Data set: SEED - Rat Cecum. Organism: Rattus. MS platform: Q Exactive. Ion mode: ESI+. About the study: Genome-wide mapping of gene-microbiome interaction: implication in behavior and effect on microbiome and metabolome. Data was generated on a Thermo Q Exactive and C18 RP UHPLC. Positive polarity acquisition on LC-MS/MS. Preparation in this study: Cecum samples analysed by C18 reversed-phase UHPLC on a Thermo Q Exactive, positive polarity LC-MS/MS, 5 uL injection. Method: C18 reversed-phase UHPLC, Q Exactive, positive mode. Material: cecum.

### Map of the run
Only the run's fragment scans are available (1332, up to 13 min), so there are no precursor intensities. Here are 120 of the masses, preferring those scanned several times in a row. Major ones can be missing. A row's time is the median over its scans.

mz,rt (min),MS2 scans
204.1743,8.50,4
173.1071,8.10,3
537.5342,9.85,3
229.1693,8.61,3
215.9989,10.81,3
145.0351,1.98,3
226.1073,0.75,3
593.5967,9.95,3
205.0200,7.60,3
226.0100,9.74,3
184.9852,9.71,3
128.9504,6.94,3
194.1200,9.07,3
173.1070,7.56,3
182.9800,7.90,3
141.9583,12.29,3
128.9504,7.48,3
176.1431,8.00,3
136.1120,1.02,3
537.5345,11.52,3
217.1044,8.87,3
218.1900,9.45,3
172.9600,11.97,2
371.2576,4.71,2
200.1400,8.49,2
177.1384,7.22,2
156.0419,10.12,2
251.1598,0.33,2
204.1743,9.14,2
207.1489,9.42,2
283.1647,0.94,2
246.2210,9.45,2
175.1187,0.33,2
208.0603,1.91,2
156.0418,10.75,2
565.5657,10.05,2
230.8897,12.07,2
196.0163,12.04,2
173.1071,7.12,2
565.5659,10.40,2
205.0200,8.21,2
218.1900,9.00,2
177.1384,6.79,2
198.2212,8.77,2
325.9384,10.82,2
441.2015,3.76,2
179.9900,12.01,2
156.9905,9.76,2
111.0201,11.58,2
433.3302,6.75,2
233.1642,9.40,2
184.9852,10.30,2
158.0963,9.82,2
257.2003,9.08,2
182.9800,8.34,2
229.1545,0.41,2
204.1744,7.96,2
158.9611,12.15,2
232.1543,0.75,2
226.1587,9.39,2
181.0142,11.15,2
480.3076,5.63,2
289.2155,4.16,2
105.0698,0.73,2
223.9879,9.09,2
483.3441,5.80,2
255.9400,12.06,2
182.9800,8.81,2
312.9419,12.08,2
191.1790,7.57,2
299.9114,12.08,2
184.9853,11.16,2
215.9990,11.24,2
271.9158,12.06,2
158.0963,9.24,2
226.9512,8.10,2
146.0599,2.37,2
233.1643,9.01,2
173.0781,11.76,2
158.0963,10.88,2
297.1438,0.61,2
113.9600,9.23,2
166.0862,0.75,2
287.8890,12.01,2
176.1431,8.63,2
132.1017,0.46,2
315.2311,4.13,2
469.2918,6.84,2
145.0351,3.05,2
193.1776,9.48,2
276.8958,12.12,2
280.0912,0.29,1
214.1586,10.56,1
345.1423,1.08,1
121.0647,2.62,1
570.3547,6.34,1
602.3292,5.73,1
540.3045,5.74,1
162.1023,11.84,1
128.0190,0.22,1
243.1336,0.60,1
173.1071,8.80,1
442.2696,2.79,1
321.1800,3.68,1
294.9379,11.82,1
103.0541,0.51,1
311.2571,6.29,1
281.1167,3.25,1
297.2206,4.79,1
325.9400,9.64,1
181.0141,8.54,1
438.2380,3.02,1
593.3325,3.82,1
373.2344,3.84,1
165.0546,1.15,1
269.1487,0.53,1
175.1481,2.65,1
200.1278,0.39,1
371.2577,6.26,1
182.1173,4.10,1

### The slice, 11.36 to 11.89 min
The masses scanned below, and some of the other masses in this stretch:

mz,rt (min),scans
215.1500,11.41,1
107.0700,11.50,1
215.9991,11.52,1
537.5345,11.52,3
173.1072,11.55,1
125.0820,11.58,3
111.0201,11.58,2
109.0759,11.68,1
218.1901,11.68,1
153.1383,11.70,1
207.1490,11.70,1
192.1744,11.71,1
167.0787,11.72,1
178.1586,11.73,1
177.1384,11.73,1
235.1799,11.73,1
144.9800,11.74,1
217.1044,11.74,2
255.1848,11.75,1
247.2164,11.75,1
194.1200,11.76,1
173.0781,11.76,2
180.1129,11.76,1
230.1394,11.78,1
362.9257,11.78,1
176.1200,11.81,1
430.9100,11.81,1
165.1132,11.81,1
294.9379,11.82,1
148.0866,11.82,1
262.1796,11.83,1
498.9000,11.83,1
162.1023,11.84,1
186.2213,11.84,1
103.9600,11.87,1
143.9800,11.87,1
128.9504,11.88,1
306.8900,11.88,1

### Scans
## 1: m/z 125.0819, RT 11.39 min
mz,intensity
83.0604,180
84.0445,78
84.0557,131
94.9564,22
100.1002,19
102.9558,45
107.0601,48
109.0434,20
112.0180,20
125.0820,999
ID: Composition C5H9N4+; not identified further.
Peaks: 125.0820: C5H9N4+ precursor; 84.0557: C3H6N3+ loss of C2H3N; 83.0604: C4H7N2+ loss of CH2N2

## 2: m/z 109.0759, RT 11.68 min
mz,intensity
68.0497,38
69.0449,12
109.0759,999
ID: Composition C6H9N2+; not identified further.
Peaks: 109.0759: C6H9N2+ precursor; 69.0449: C3H5N2+ loss of C3H4; 68.0497: C4H6N+ loss of C2H3N

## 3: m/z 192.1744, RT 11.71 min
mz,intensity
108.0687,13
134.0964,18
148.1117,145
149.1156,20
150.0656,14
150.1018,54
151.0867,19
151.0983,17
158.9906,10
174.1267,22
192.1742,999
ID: Composition C13H22N+; not identified further. A better scan would help confirm this.
Peaks: 192.1742: C13H22N+ precursor; 148.1117: C10H14N+ loss of C3H8; 134.0964: C9H12N+ loss of C4H10

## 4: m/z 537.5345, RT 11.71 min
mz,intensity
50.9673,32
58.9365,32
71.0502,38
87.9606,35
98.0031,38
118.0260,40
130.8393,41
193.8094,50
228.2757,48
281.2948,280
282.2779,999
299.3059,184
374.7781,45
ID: Likely formula C34H68N2O2 ([M+H]+, ion C34H69N2O2+). A better scan would help confirm this.
Peaks: 299.3059: C18H39N2O+; 282.2779: C18H36NO+; 281.2948: C18H37N2+

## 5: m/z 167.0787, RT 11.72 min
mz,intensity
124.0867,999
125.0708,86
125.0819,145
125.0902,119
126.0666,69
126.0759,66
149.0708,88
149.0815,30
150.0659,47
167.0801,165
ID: Fragments with one fitting formula: 125.0819 C5H9N4+, 125.0708 C6H9N2O+.

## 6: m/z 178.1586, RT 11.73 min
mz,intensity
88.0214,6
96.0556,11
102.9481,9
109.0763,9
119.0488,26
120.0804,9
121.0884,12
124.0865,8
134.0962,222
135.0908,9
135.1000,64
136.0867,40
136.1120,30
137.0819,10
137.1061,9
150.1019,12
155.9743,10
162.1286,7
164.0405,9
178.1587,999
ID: Composition C12H20N+; not identified further.
Peaks: 178.1587: C12H20N+ precursor; 136.1120: C9H14N+ loss of C3H6; 134.0962: C9H12N+ loss of C3H8; 120.0804: C8H10N+ loss of C4H10

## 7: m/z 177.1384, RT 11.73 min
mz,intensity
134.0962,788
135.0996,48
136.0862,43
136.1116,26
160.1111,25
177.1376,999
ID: Likely formula C11H16N2 ([M+H]+, ion C11H17N2+).
Peaks: 177.1376: C11H17N2+ precursor; 134.0962: C9H12N+ loss of C2H5N
Candidates for C11H16N2 [M+H]+, with the chance of each: 1-(3-Methylphenyl)piperazine, Cc1cccc(N2CCNCC2)c1, p=20%; 1-(4-methylphenyl)piperazine, Cc1ccc(N2CCNCC2)cc1, p=5%; Ortho-Methylphenylpiperazine, Cc1ccccc1N1CCNCC1, p=3%; 1-methyl-3-phenylpiperazine, CN1CCNC(c2ccccc2)C1, p=3%; not listed, p=69%

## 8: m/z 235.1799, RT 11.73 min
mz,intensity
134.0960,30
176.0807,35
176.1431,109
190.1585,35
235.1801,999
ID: Likely formula C14H22N2O ([M+H]+, ion C14H23N2O+).
Peaks: 235.1801: C14H23N2O+ precursor; 190.1585: C13H20N+ loss of CH3NO; 176.1431: C12H18N+ loss of C2H5NO; 134.0960: C9H12N+ loss of C5H11NO
Candidates for C14H22N2O [M+H]+, with the chance of each: 3-(2-methyl-6-propan-2-ylanilino)butanamide, Cc1cccc(C(C)C)c1NC(C)CC(N)=O, p=11%; Cc1c2c(c(C)n1C)C(C)(C(N)=O)CC2(C)C, p=3%; not listed, p=86%

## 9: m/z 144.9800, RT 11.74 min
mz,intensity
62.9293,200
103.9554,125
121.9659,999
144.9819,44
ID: Likely inorganic or metal-containing ion. A better scan would help confirm this.

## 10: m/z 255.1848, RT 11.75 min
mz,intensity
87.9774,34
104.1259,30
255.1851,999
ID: Composition C17H23N2+; not identified further. A better scan would help confirm this.

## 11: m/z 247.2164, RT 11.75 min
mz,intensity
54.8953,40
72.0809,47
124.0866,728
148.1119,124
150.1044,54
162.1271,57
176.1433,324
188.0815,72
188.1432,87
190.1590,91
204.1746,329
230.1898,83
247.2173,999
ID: Mass differences fit NH3 to 230.1898, C3H9N to 188.1432. Fragments with one fitting formula: 162.1271 C11H16N+, 148.1119 C10H14N+, 72.0809 C4H10N+.

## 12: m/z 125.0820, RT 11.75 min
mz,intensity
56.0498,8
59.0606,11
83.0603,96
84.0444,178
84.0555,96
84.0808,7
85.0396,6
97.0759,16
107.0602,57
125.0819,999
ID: Best ion formula, uncertain: C5H9N4+.

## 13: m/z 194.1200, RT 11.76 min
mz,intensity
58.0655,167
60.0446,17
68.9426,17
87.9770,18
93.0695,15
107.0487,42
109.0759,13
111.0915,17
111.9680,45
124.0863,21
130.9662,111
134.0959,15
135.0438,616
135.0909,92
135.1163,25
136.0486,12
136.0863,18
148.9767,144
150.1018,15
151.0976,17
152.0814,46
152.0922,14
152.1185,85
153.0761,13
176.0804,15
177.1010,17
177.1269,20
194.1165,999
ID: Fragments with one fitting formula: 58.0655 C3H8N+.

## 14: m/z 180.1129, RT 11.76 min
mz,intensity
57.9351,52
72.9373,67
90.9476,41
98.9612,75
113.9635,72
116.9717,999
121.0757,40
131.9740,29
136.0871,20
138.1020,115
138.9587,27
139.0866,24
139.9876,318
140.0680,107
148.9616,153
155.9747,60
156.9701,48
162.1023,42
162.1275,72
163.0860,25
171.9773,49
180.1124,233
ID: Best ion formula, uncertain: C9H14N3O+. A better scan would help confirm this. Some main peaks are unassigned, so the spectrum may be mixed.

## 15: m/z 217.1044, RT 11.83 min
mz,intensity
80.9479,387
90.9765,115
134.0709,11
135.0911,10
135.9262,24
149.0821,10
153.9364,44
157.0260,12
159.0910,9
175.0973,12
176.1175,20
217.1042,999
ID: Likely inorganic or metal-containing ion. A better scan would help confirm this.

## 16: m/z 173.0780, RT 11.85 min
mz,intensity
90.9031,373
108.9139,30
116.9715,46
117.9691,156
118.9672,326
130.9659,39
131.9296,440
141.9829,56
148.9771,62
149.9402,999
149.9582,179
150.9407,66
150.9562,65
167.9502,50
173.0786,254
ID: Likely inorganic or metal-containing ion.

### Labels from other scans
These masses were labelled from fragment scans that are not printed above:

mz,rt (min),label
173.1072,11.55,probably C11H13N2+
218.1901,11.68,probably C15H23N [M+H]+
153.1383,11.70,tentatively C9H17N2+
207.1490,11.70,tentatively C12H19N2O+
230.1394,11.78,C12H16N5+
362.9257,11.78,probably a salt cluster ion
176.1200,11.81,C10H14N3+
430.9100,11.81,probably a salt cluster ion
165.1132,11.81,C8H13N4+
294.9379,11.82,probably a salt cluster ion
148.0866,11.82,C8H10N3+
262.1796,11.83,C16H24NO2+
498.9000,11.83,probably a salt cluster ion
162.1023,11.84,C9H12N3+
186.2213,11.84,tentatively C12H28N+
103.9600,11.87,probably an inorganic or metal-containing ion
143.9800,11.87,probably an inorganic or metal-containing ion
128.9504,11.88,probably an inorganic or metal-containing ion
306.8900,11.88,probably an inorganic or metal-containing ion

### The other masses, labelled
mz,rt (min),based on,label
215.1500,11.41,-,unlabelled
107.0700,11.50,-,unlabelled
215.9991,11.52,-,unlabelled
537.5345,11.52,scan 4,probably C34H68N2O2 [M+H]+
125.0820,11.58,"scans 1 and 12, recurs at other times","C5H9N4+ (perhaps background, or a peak's tail)"
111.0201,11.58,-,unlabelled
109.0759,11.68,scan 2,C6H9N2+
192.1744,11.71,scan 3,probably C13H22N+
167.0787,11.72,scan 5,unlabelled
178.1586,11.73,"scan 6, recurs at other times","C12H20N+ (perhaps background, or a peak's tail)"
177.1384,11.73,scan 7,probably C11H16N2 [M+H]+
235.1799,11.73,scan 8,probably C14H22N2O [M+H]+
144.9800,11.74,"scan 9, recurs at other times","probably an inorganic or metal-containing ion (perhaps background, or a peak's tail)"
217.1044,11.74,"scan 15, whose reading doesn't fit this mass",unlabelled
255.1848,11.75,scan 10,probably C17H23N2+
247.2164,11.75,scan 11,unlabelled
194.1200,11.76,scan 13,unlabelled
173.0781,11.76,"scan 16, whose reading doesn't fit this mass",unlabelled
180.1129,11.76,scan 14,tentatively C9H14N3O+ (the spectrum may be mixed)